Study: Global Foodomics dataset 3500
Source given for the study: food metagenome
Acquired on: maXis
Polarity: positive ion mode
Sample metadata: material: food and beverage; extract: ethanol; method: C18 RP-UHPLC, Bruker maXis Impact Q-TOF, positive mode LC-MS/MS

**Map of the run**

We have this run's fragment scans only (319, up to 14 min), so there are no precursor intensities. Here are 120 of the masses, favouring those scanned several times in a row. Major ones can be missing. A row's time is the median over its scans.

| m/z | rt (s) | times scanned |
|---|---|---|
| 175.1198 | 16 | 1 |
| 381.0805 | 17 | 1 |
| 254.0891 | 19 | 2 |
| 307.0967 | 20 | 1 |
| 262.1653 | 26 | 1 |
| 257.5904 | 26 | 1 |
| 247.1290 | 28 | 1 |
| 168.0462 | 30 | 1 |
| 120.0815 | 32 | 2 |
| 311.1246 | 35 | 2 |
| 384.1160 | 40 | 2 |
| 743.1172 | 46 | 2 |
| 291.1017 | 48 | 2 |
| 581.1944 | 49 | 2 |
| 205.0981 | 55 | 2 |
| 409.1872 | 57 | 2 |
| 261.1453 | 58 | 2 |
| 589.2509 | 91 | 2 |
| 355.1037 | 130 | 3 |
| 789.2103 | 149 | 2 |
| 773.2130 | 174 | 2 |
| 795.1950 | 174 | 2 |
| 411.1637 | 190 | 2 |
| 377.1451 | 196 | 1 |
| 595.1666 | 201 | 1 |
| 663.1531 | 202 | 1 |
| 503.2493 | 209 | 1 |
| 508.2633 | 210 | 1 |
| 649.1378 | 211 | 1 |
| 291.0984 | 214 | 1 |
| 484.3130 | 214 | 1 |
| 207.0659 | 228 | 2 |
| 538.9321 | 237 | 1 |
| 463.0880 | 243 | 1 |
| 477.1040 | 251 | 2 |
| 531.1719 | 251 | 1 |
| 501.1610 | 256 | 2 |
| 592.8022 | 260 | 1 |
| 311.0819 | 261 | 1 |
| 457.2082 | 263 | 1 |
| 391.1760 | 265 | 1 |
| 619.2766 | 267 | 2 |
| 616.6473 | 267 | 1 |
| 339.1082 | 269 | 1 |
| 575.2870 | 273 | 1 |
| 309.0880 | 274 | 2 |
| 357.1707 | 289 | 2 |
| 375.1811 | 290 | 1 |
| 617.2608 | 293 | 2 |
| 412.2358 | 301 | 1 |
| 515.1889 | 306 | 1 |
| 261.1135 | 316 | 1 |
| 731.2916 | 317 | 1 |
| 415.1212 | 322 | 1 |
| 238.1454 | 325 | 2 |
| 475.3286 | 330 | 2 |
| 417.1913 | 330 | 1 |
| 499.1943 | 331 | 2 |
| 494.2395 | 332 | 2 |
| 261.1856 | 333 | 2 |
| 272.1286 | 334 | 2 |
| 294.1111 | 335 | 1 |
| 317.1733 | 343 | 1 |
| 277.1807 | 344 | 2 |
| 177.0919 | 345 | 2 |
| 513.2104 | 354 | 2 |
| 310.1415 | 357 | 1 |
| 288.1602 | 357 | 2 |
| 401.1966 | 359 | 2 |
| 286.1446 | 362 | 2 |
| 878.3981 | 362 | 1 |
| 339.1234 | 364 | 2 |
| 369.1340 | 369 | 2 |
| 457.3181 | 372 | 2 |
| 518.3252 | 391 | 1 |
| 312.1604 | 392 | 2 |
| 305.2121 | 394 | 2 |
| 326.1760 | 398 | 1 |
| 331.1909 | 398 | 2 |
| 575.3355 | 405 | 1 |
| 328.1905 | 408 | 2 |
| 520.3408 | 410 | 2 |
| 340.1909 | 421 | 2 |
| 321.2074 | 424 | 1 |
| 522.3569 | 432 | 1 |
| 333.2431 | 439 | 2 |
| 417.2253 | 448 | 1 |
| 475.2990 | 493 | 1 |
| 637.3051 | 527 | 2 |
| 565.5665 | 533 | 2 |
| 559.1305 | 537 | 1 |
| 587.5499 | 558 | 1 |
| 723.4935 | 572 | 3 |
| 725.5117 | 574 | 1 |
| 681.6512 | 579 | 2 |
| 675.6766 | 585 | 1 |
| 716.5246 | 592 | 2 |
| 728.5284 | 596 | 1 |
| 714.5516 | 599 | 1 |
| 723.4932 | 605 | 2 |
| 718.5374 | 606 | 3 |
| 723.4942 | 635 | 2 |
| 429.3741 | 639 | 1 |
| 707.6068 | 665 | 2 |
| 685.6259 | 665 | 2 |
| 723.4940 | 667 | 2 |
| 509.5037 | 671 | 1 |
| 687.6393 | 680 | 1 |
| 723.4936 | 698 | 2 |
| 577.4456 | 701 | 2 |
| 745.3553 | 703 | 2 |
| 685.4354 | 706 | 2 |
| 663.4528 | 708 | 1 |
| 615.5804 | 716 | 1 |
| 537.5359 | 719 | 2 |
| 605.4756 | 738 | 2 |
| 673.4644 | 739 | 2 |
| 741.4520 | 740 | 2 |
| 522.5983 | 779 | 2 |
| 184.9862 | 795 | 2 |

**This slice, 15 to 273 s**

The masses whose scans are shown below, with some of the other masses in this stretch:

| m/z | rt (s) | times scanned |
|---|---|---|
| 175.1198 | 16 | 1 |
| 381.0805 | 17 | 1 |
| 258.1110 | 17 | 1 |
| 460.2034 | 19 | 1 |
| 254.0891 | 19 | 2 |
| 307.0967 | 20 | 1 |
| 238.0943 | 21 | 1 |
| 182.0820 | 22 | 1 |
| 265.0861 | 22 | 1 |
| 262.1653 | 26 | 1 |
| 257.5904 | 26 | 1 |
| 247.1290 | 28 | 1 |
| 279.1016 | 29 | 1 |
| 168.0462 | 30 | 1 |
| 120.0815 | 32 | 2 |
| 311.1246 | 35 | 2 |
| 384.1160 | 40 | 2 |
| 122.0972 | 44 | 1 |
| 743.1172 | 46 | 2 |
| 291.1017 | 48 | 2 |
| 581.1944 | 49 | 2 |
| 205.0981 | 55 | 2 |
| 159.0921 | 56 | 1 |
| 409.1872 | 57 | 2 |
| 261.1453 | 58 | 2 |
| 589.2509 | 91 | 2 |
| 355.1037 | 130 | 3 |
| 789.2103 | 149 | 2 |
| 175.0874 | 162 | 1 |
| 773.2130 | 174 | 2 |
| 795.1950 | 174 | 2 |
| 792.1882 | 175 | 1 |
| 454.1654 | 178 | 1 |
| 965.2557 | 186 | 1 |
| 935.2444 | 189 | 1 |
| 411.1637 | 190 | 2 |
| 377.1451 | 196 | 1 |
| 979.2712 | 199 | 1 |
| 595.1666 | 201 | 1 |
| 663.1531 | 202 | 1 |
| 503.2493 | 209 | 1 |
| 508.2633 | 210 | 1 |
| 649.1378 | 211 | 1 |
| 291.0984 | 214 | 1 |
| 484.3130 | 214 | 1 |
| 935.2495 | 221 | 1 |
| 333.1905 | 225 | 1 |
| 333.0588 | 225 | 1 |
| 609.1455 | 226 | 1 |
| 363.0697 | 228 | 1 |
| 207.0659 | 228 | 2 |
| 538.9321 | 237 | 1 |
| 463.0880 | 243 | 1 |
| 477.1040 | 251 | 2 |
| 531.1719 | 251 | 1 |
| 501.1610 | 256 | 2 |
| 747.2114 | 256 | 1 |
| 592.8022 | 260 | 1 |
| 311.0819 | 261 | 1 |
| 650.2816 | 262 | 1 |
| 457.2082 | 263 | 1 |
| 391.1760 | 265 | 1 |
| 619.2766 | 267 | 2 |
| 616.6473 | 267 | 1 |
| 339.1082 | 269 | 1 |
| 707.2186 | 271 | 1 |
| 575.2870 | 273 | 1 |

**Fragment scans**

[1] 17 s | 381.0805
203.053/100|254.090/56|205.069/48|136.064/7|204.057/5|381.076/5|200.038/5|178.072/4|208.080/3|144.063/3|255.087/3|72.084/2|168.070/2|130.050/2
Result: Ion formula C15H18NaO10+; adduct and structure open. A better scan would help confirm this.

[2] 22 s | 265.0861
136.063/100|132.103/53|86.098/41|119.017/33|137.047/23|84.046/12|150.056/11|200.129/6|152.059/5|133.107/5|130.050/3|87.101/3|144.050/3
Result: Ion formula C9H17N2O5S+; adduct and structure open. (p = 0.96). Likely class: Carboxylic acids and derivatives. A better scan would help confirm this.
Peaks: 150.056 C8H8NO2+; 132.103 C6H14NO2+ (loss of C3H3NO3S); 119.017 C4H7O2S+ (loss of C5H10N2O3); 86.098 C5H12N+ (loss of C4H5NO5S)

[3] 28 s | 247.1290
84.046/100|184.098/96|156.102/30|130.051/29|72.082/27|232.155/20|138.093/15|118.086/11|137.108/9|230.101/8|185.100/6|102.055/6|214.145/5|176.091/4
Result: Ion C10H19N2O5+, likely [M+H]+ of C10H18N2O5; structure open. (p = 0.87). Likely class: Carboxylic acids and derivatives. A better scan would help confirm this.
Peaks: 184.098 C9H14NO3+ (loss of CH5NO2); 156.102 C8H14NO2+ (loss of C2H5NO3); 138.093 C8H12NO+ (loss of C2H7NO4); 137.108 C8H13N2+ (loss of C2H6O5); 130.051 C5H8NO3+ (loss of C5H11NO2); 118.086 C5H12NO2+ (loss of C5H7NO3); 102.055 C4H8NO2+ (loss of C6H11NO3); 84.046 C4H6NO+ (loss of C6H13NO4)

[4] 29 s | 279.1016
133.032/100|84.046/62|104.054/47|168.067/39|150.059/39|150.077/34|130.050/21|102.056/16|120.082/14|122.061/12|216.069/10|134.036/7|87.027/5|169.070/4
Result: [M+H]+ of C10H18N2O5S, probably gamma-Glutamylmethionine, CSCCC(NC(=O)CCC(N)C(=O)O)C(=O)O. (p = 0.77). Likely class: Carboxylic acids and derivatives.
Candidates for C10H18N2O5S [M+H]+, with the chance of each: gamma-Glutamylmethionine, CSCCC(NC(=O)CCC(N)C(=O)O)C(=O)O 0.77; not listed 0.23
Peaks: 168.067 C8H10NO3+; 150.077 C5H12NO4+ (loss of C5H7NOS); 150.059 C5H12NO2S+ (loss of C5H7NO3); 133.032 C5H9O2S+ (loss of C5H10N2O3); 130.050 C5H8NO3+ (loss of C5H11NO2S); 122.061 C7H8NO+; 120.082 C8H10N+; 104.054 C4H10NS+ (loss of C6H9NO5); 102.056 C4H8NO2+ (loss of C6H11NO3S); 87.027 C4H7S+ (loss of C6H12N2O5)

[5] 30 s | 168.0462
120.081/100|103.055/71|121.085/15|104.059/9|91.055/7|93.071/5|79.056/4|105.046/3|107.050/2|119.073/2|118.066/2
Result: Fragments with one fitting formula: 103.055 C8H7+, 93.071 C7H9+, 91.055 C7H7+.

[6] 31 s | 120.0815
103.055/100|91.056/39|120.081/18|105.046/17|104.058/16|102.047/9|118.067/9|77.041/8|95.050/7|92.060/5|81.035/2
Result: Ion formula C8H10N+; adduct and structure open. A better scan would help confirm this. (p = 0.97).
Peaks: 120.081 precursor; 103.055 C8H7+ (loss of NH3)

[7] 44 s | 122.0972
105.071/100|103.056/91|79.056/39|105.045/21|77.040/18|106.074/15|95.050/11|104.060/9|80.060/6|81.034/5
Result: Ion formula C8H12N+; adduct and structure open. May be an in-source fragment.

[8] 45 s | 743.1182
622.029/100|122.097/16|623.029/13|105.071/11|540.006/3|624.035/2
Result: Fragments with one fitting formula: 122.097 C8H12N+, 105.071 C8H9+.

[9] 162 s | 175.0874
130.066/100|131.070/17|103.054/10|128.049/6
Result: Ion C10H11N2O+, likely [M+H]+ of C10H10N2O; structure open. (p = 0.96).
Candidates for C10H10N2O [M+H]+, with the chance of each: indole-3-acetamide, NC(=O)Cc1c[nH]c2ccccc12 0.38; not listed 0.62
Peaks: 130.066 C9H8N+ (loss of CH3NO); 128.049 C9H6N+ (loss of CH5NO)

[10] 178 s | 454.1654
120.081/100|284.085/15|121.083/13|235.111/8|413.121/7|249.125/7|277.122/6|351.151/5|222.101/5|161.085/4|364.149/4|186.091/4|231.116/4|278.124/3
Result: Ion C20H28N3O7S+, likely [M+H]+ of C20H27N3O7S; structure open. (p = 0.82).
Candidates for C20H27N3O7S [M+H]+, with the chance of each: C=CC[S+]([O-])CC(NC(=O)C(Cc1ccccc1)NC(=O)CCC(N)C(=O)O)C(=O)O (in silico) 0.16; not listed 0.84
Peaks: 284.085 C12H16N2O4S+•; 249.125 C13H17N2O3+; 120.081 C8H10N+

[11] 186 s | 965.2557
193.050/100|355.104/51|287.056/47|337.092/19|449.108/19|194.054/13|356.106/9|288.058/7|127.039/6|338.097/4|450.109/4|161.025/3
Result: [M+H]+ of C43H48O25; a weak lead is COc1cc(C=CC(=O)OC2C(OC3C(Oc4c(-c5ccc(O)cc5)oc5cc(OC6OC(CO)C(O)C(O)C6O)cc(O)c5c4=O)OC(CO)C(O)C3O)OC(CO)C(O)C2O)cc(O)c1O or something close to it. (p = 0.53). Likely class: Flavonoids.
Candidates for C43H48O25 [M+H]+, with the chance of each: COc1cc(C=CC(=O)OC2C(OC3C(Oc4c(-c5ccc(O)cc5)oc5cc(OC6OC(CO)C(O)C(O)C6O)cc(O)c5c4=O)OC(CO)C(O)C3O)OC(CO)C(O)C2O)cc(O)c1O 0.15; not listed 0.85
Peaks: 449.108 C21H21O11+; 355.104 C16H19O9+; 337.092 C16H17O8+; 287.056 C15H11O6+; 193.050 C10H9O4+; 127.039 C6H7O3+

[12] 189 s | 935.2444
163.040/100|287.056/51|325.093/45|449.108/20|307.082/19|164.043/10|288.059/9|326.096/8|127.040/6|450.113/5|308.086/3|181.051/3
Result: [M+H]+ of C42H46O24; a weak lead is O=C(C=Cc1ccc(O)c(O)c1)OC1C(OC2C(Oc3c(-c4ccc(O)cc4)oc4cc(OC5OC(CO)C(O)C(O)C5O)cc(O)c4c3=O)OC(CO)C(O)C2O)OC(CO)C(O)C1O or something close to it. (p = 0.53). Likely class: Flavonoids.
Candidates for C42H46O24 [M+H]+, with the chance of each: O=C(C=Cc1ccc(O)c(O)c1)OC1C(OC2C(Oc3c(-c4ccc(O)cc4)oc4cc(OC5OC(CO)C(O)C(O)C5O)cc(O)c4c3=O)OC(CO)C(O)C2O)OC(CO)C(O)C1O 0.32; O=C(C=Cc1ccc(O)c(O)c1)OC1C(O)C(CO)OC(OC2C(Oc3c(-c4ccc(O)cc4)oc4cc(OC5OC(CO)C(O)C(O)C5O)cc(O)c4c3=O)OC(CO)C(O)C2O)C1O 0.06; O=C(C=Cc1ccc(O)c(O)c1)OCC1OC(OC2C(Oc3c(-c4ccc(O)cc4)oc4cc(OC5OC(CO)C(O)C(O)C5O)cc(O)c4c3=O)OC(CO)C(O)C2O)C(O)C(O)C1O 0.06; O=C(C=Cc1ccc(O)c(O)c1)OCC1OC(Oc2c(-c3ccc(O)cc3)oc3cc(OC4OC(CO)C(O)C(O)C4O)cc(O)c3c2=O)C(OC2OC(CO)C(O)C(O)C2O)C(O)C1O 0.06; not listed 0.50
Peaks: 325.093 C15H17O8+; 307.082 C15H15O7+; 287.056 C15H11O6+; 163.040 C9H7O3+; 127.040 C6H7O3+

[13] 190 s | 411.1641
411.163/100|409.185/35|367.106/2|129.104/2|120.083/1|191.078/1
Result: Ion formula C18H28NaO9+; adduct and structure open. A better scan would help confirm this.

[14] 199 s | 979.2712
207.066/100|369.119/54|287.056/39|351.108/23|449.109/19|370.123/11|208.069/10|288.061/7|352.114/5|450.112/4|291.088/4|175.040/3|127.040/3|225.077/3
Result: [M+H]+ of C44H50O25; a weak lead is COc1cc(C=CC(=O)OC2C(OC3C(Oc4c(-c5ccc(O)cc5)oc5cc(OC6OC(CO)C(O)C(O)C6O)cc(O)c5c4=O)OC(CO)C(O)C3O)OC(CO)C(O)C2O)cc(OC)c1O or something close to it. (p = 0.53). Likely class: Flavonoids.
Candidates for C44H50O25 [M+H]+, with the chance of each: COc1cc(C=CC(=O)OC2C(OC3C(Oc4c(-c5ccc(O)cc5)oc5cc(OC6OC(CO)C(O)C(O)C6O)cc(O)c5c4=O)OC(CO)C(O)C3O)OC(CO)C(O)C2O)cc(OC)c1O 0.11; COc1cc(C=CC(=O)OC2C(Oc3c(-c4ccc(O)cc4)oc4cc(OC5OC(CO)C(O)C(O)C5OC5OC(CO)C(O)C(O)C5O)cc(O)c4c3=O)OC(CO)C(O)C2O)cc(OC)c1O 0.10; COc1cc(C=CC(=O)OCC2OC(OC3C(Oc4c(-c5ccc(O)cc5)oc5cc(OC6OC(CO)C(O)C(O)C6O)cc(O)c5c4=O)OC(CO)C(O)C3O)C(O)C(O)C2O)cc(OC)c1O 0.04; not listed 0.75
Peaks: 449.109 C21H21O11+; 369.119 C17H21O9+; 351.108 C17H19O8+; 287.056 C15H11O6+; 207.066 C11H11O4+

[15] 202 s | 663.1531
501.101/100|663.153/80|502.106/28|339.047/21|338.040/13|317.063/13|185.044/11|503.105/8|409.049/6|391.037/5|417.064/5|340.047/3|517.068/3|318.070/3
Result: Mass differences fit C6H10O5 to 501.101, C12H20O10 to 339.047.

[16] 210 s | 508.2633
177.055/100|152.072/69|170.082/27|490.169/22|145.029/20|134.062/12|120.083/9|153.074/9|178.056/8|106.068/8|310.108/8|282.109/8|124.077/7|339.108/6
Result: Fragments with one fitting formula: 170.082 C8H12NO3+, 152.072 C8H10NO2+, 124.077 C7H10NO+.

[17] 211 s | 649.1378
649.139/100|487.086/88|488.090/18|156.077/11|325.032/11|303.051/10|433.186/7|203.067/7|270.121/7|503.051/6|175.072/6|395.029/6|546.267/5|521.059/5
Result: [M+Na]+ of C27H30O17; a weak lead is q-Gal-glu, O=c1c(OC2OC(CO)C(O)C(O)C2O)c(-c2ccc(O)c(O)c2)oc2cc(OC3OC(CO)C(O)C(O)C3O)cc(O)c12 or something close to it. (p = 0.52). Likely class: Flavonoids.
Candidates for C27H30O17 [M+Na]+, with the chance of each: q-Gal-glu, O=c1c(OC2OC(CO)C(O)C(O)C2O)c(-c2ccc(O)c(O)c2)oc2cc(OC3OC(CO)C(O)C(O)C3O)cc(O)c12 0.10; not listed 0.90
Peaks: 649.139 precursor; 521.059 C22H17O15+; 487.086 C21H20NaO12+ (loss of C6H10O5); 303.051 C15H11O7+

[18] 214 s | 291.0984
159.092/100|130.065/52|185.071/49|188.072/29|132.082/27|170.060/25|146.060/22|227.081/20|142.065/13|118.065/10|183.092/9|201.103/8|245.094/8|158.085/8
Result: Tentatively Malonyltryptophan, O=C(O)CC(=O)NC(Cc1c[nH]c2ccccc12)C(=O)O (C14H14N2O5, [M+H]+). (p = 0.67).
Candidates for C14H14N2O5 [M+H]+, with the chance of each: Malonyltryptophan, O=C(O)CC(=O)NC(Cc1c[nH]c2ccccc12)C(=O)O 0.67; not listed 0.33
Peaks: 245.094 C13H13N2O3+ (loss of CH2O2); 227.081 C10H13NO5+•; 201.103 C12H13N2O+ (loss of C2H2O4); 188.072 C11H10NO2+ (loss of C3H5NO3); 185.071 C11H9N2O+ (loss of C3H6O4); 183.092 C12H11N2+ (loss of C2H4O5); 170.060 C11H8NO+ (loss of C3H7NO4); 159.092 C10H11N2+ (loss of C4H4O5); 146.060 C9H8NO+ (loss of C5H7NO4); 142.065 C10H8N+ (loss of C4H7NO5); 132.082 C9H10N+ (loss of C5H5NO5); 130.065 C9H8N+ (loss of C5H7NO5); 118.065 C8H8N+ (loss of C6H7NO5)

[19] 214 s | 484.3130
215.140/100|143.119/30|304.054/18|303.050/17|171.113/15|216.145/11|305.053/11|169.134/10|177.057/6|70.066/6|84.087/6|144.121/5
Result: Ion formula probably C23H42N5O6+. A better scan would help confirm this. (p = 0.71).
Peaks: 215.140 C10H19N2O3+; 169.134 C9H17N2O+; 143.119 C7H15N2O+; 70.066 C4H8N+

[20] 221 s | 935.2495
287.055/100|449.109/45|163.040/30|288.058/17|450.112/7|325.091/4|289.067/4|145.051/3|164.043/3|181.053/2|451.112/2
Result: Ion formula C42H47O24+; adduct and structure open.

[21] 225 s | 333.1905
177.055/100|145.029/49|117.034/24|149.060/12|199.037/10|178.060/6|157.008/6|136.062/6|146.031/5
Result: Ion formula probably C16H29O7+. A better scan would help confirm this. (p = 0.67).
Peaks: 177.055 C10H9O3+; 149.060 C9H9O2+; 145.029 C9H5O2+; 117.034 C8H5O+

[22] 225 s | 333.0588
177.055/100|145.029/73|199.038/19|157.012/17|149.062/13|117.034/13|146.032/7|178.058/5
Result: [M+Na]+ of C14H14O8, probably feruloyl malate, COc1cc(C=CC(=O)OC(CC(=O)O)C(=O)O)ccc1O. (p = 0.82). Likely class: Cinnamic acids and derivatives.
Candidates for C14H14O8 [M+Na]+, with the chance of each: feruloyl malate, COc1cc(C=CC(=O)OC(CC(=O)O)C(=O)O)ccc1O 0.82; not listed 0.18
Peaks: 199.038 C10H8NaO3+ (loss of C4H6O5); 177.055 C10H9O3+ feruloyl acylium; 157.012 C4H6NaO5+ (loss of C10H8O3); 145.029 C9H5O2+ (loss of C5H9NaO6); 117.034 C8H5O+

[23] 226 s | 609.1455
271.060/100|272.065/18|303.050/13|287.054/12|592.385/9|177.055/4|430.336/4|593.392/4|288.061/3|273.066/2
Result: Ion formula probably C27H29O16+. A better scan would help confirm this. (p = 0.62).
Candidates for C27H28O16 [M+H]+, with the chance of each: CC(O)(CC(=O)O)CC(=O)OCC1OC(Oc2c(-c3ccc(O)c(O)c3)oc3cc(O)cc(O)c3c2=O)C(O)C(O)C1O 0.19; not listed 0.81
Peaks: 271.060 C15H11O5+; 177.055 C10H9O3+

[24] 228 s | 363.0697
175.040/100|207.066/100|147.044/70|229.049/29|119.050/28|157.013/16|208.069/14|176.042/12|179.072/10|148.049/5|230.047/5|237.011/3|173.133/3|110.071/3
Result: [M+Na]+ of C15H16O9, probably Sinapoyl malate, COc1cc(C=CC(=O)OC(CC(=O)O)C(=O)O)cc(OC)c1O. (p = 0.73). Likely class: Cinnamic acids and derivatives.
Candidates for C15H16O9 [M+Na]+, with the chance of each: Sinapoyl malate, COc1cc(C=CC(=O)OC(CC(=O)O)C(=O)O)cc(OC)c1O 0.73; COc1cc(C=CC(=O)OC(=O)C(O)CC(=O)O)cc(OC)c1O 0.06; not listed 0.21
Peaks: 229.049 C11H10NaO4+ (loss of C4H6O5); 207.066 C11H11O4+ (loss of C4H5NaO5); 179.072 C10H11O3+ (loss of C5H5NaO6); 175.040 C10H7O3+ (loss of C5H9NaO6); 157.013 C6H5O5+; 147.044 C9H7O2+ coumaroyl acylium; 119.050 C8H7O+

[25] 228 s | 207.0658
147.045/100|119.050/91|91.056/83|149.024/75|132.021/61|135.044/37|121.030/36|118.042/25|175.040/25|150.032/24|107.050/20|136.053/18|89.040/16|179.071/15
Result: [M+H-H2O]+ of C11H12O5; probably Sinapic acid, COc1cc(C=CC(=O)O)cc(OC)c1O or a near isomer. (p = 0.73). Likely class: Cinnamic acids and derivatives.
Candidates for C11H12O5 [M+H-H2O]+, with the chance of each: Sinapic acid, COc1cc(C=CC(=O)O)cc(OC)c1O 0.42; not listed 0.58
Peaks: 179.071 C10H11O3+ (loss of CO); 175.040 C10H7O3+ (loss of CH4O); 150.032 C8H6O3+•; 149.024 C8H5O3+ (loss of C3H6O); 147.045 C9H7O2+ (loss of C2H4O2); 136.053 C8H8O2+•; 135.044 C8H7O2+ (loss of C3H4O2); 121.030 C7H5O2+ (loss of C4H6O2); 119.050 C8H7O+ (loss of C3H4O3); 118.042 C8H6O+•; 107.050 C7H7O+ (loss of C4H4O3); 91.056 C7H7+ (loss of C4H4O4); 89.040 C7H5+ (loss of C4H6O4)

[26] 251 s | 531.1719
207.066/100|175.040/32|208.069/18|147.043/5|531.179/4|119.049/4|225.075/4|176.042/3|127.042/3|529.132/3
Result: Ion formula C23H31O14+; adduct and structure open. A better scan would help confirm this. (p = 0.94).
Peaks: 531.179 precursor; 207.066 C11H11O4+; 175.040 C10H7O3+

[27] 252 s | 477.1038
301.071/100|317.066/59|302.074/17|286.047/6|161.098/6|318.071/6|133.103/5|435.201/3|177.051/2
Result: [M+H]+ of C22H20O12; a weak lead is Chrysoeriol glucuronide, COc1cc(-c2cc(=O)c3c(O)cc(OC4OC(C(=O)O)C(O)C(O)C4O)cc3o2)ccc1O or something close to it. A better scan would help confirm this. (p = 0.51).
Candidates for C22H20O12 [M+H]+, with the chance of each: Chrysoeriol glucuronide, COc1cc(-c2cc(=O)c3c(O)cc(OC4OC(C(=O)O)C(O)C(O)C4O)cc3o2)ccc1O 0.24; Diosmetin 7-glucuronide, COc1ccc(-c2cc(=O)c3c(O)cc(OC4OC(C(=O)O)C(O)C(O)C4O)cc3o2)cc1O 0.15; not listed 0.61
Peaks: 317.066 C16H13O7+ (loss of C6H8O5); 301.071 C16H13O6+ (loss of C6H8O6)

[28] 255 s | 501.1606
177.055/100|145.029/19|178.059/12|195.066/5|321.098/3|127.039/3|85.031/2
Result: Ion C22H29O13+, likely [M+H-H2O]+ of C22H30O14; structure open. (p = 0.88). Likely class: Cinnamic acids and derivatives.
Candidates for C22H30O14 [M+H-H2O]+, with the chance of each: Sibiricose A5, COc1cc(C=CC(=O)OC2C(O)C(CO)OC2(CO)OC2OC(CO)C(O)C(O)C2O)ccc1O 0.08; Arillatose B, COc1cc(C=CC(=O)OCC2OC(OC3(CO)OC(CO)C(O)C3O)C(O)C(O)C2O)ccc1O 0.06; not listed 0.86
Peaks: 195.066 C10H11O4+; 177.055 C10H9O3+; 145.029 C9H5O2+

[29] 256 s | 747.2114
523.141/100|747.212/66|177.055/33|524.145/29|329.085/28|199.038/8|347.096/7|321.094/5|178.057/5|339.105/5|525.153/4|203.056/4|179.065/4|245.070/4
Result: Ion formula C33H40NaO18+; adduct and structure open. This ion alone may not settle the call.

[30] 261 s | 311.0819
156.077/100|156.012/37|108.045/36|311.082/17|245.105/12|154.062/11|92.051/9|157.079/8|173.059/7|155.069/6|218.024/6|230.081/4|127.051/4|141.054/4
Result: [M+H]+ of C12H14N4O4S, probably Sulfadimethoxine, COc1cc(NS(=O)(=O)c2ccc(N)cc2)nc(OC)n1. (p = 0.79). Likely class: Benzene and substituted derivatives.
Candidates for C12H14N4O4S [M+H]+, with the chance of each: Sulfadimethoxine, COc1cc(NS(=O)(=O)c2ccc(N)cc2)nc(OC)n1 0.79; sulphamoprine, COc1cc(OC)nc(NS(=O)(=O)c2ccc(N)cc2)n1 0.09; Sulfadoxine, COc1ncnc(NS(=O)(=O)c2ccc(N)cc2)c1OC 0.05; not listed 0.07
Peaks: 311.082 precursor; 245.105 C12H13N4O2+ (loss of H2O2S); 218.024 C6H8N3O4S+ (loss of C6H7N); 156.077 C6H10N3O2+ (loss of C6H5NO2S); 156.012 C6H6NO2S+ (loss of C6H9N3O2); 154.062 C6H8N3O2+ (loss of C6H7NO2S); 127.051 C5H7N2O2+ (loss of C7H8N2O2S); 108.045 C6H6NO+; 92.051 C6H6N+

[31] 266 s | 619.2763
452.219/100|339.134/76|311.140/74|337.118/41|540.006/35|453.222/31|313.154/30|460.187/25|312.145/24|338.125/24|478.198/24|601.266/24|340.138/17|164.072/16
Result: Ion C33H39N4O8+, likely [M+H]+ of C33H38N4O8; structure open. (p = 0.94). Likely class: Tetrapyrroles and derivatives.
Candidates for C33H38N4O8 [M+H]+, with the chance of each: C=CC1=C(C)C(Cc2[nH]c(C3c4[nH]c(CC5NC(=O)C(C)=C5CCO)c(C)c4C(=O)C3C(=O)O)c(CCC(=O)O)c2C)NC1=O (in silico) 0.17; not listed 0.83
Peaks: 478.198 C26H28N3O6+ (loss of C7H11NO2); 460.187 C26H26N3O5+ (loss of C7H13NO3); 452.219 C25H30N3O5+ (loss of C8H9NO3); 339.134 C16H21NO7+•; 338.125 C16H20NO7+; 337.118 C16H19NO7+•; 313.154 C15H23NO6+•; 311.140 C18H19N2O3+; 164.072 C9H10NO2+

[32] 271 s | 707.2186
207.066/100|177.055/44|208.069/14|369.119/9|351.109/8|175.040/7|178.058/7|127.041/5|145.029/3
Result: Ion formula C33H39O17+; adduct and structure open. (p = 0.96). Likely class: Cinnamic acids and derivatives.
Candidates for C33H40O18 [M+H-H2O]+, with the chance of each: 2-Feruloyl-1-sinapoylgentiobiose, COc1cc(C=CC(=O)OC2C(OC(=O)C=Cc3cc(OC)c(O)c(OC)c3)OC(COC3OC(CO)C(O)C(O)C3O)C(O)C2O)ccc1O 0.06; Arillanin A, COc1cc(C=CC(=O)OC2C(O)C(CO)OC2(CO)OC2OC(COC(=O)C=Cc3cc(OC)c(O)c(OC)c3)C(O)C(O)C2O)ccc1O 0.04; COc1cc(C=CC(=O)OC2C(O)C(CO)OC(OC3(CO)OC(COC(=O)C=Cc4cc(OC)c(O)c(OC)c4)C(O)C3O)C2O)ccc1O 0.03; not listed 0.87
Peaks: 369.119 C17H21O9+; 351.109 C17H19O8+; 207.066 C11H11O4+; 177.055 C10H9O3+; 175.040 C10H7O3+

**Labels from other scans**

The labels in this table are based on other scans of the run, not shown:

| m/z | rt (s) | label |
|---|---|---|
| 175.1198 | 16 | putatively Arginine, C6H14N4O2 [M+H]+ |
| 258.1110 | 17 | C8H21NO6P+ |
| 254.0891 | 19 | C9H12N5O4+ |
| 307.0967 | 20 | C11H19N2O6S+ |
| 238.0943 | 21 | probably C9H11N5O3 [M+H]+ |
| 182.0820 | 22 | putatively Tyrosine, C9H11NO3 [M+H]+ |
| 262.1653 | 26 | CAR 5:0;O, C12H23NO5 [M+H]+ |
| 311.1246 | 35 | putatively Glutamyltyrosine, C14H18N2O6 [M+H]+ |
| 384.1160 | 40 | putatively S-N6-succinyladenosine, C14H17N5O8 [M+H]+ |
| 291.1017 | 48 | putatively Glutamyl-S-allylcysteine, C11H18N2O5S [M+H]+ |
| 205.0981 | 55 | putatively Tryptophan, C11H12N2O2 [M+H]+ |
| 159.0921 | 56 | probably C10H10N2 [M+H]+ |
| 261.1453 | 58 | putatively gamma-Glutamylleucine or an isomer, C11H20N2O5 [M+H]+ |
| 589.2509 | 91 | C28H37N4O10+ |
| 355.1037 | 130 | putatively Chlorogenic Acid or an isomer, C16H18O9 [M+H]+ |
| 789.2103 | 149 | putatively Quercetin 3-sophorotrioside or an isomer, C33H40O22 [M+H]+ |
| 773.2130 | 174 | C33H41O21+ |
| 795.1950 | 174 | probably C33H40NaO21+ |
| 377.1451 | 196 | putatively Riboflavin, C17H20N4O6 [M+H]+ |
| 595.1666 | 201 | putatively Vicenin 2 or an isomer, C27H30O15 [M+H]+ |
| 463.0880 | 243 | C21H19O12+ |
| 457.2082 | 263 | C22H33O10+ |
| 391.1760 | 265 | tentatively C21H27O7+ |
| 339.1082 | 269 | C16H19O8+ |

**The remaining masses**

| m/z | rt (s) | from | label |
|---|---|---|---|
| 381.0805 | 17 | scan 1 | probably C15H18NaO10+ |
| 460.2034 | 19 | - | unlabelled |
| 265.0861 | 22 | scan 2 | probably C9H17N2O5S+ |
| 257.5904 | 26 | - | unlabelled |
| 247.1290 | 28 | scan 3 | probably C10H18N2O5 [M+H]+ |
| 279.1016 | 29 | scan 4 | likely gamma-Glutamylmethionine, C10H18N2O5S [M+H]+ |
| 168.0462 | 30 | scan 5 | unlabelled |
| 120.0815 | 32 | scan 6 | probably C8H10N+ |
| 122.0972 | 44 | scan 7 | probably C8H12N+ |
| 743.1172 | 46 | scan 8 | unlabelled |
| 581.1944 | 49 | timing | probably [2M+H]+ of the molecule that gives 291.1017 (putatively Glutamyl-S-allylcysteine) |
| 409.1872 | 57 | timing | probably [2M+H]+ of the molecule that gives 205.0981 (putatively Tryptophan) |
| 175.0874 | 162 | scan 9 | probably C10H10N2O [M+H]+ |
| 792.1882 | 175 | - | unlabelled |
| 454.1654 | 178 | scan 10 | probably C20H27N3O7S [M+H]+ |
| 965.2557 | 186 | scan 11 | tentatively COc1cc(C=CC(=O)OC2C(OC3C(Oc4c(-c5ccc(O)cc5)oc5cc(OC6OC(CO)C(O)C(O)C6O)cc(O)c5c4=O)OC(CO)C(O)C3O)OC(CO)C(O)C2O)cc(O)c1O or an isomer, C43H48O25 [M+H]+ |
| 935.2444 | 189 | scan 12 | tentatively O=C(C=Cc1ccc(O)c(O)c1)OC1C(OC2C(Oc3c(-c4ccc(O)cc4)oc4cc(OC5OC(CO)C(O)C(O)C5O)cc(O)c4c3=O)OC(CO)C(O)C2O)OC(CO)C(O)C1O or an isomer, C42H46O24 [M+H]+ |
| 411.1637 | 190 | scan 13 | probably C18H28NaO9+ |
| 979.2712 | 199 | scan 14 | tentatively COc1cc(C=CC(=O)OC2C(OC3C(Oc4c(-c5ccc(O)cc5)oc5cc(OC6OC(CO)C(O)C(O)C6O)cc(O)c5c4=O)OC(CO)C(O)C3O)OC(CO)C(O)C2O)cc(OC)c1O or an isomer, C44H50O25 [M+H]+ |
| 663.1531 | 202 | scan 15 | unlabelled |
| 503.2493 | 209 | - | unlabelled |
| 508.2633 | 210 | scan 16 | unlabelled |
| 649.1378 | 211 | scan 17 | tentatively q-Gal-glu or an isomer, C27H30O17 [M+Na]+ |
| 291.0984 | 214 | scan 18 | tentatively Malonyltryptophan, C14H14N2O5 [M+H]+ |
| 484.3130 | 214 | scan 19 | tentatively C23H42N5O6+ |
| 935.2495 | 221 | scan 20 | probably C42H47O24+ |
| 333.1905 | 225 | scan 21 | tentatively C16H29O7+ |
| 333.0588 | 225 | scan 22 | likely feruloyl malate, C14H14O8 [M+Na]+ |
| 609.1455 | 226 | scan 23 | tentatively C27H29O16+ |
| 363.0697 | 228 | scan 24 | likely Sinapoyl malate, C15H16O9 [M+Na]+ |
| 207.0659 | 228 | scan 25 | likely Sinapic acid or an isomer, C11H12O5 [M+H-H2O]+ |
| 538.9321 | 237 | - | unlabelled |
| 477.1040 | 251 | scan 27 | tentatively Chrysoeriol glucuronide or an isomer, C22H20O12 [M+H]+ |
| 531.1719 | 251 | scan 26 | probably C23H31O14+ |
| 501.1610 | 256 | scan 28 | probably C22H30O14 [M+H-H2O]+ |
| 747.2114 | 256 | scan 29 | probably C33H40NaO18+ |
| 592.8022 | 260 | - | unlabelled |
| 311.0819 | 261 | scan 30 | likely Sulfadimethoxine, C12H14N4O4S [M+H]+, often an added standard |
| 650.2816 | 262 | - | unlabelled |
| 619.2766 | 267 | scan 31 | probably C33H38N4O8 [M+H]+ |
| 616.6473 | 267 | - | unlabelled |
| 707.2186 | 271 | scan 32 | C33H39O17+ |
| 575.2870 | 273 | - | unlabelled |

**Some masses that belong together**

- At 48 s, 2 masses probably come from one molecule, putatively Glutamyl-S-allylcysteine (C11H18N2O5S): 291.1017 [M+H]+ and 581.1944 [2M+H]+.
- At 55 s, 2 masses probably come from one molecule, putatively Tryptophan (C11H12N2O2): 205.0981 [M+H]+ and 409.1872 [2M+H]+.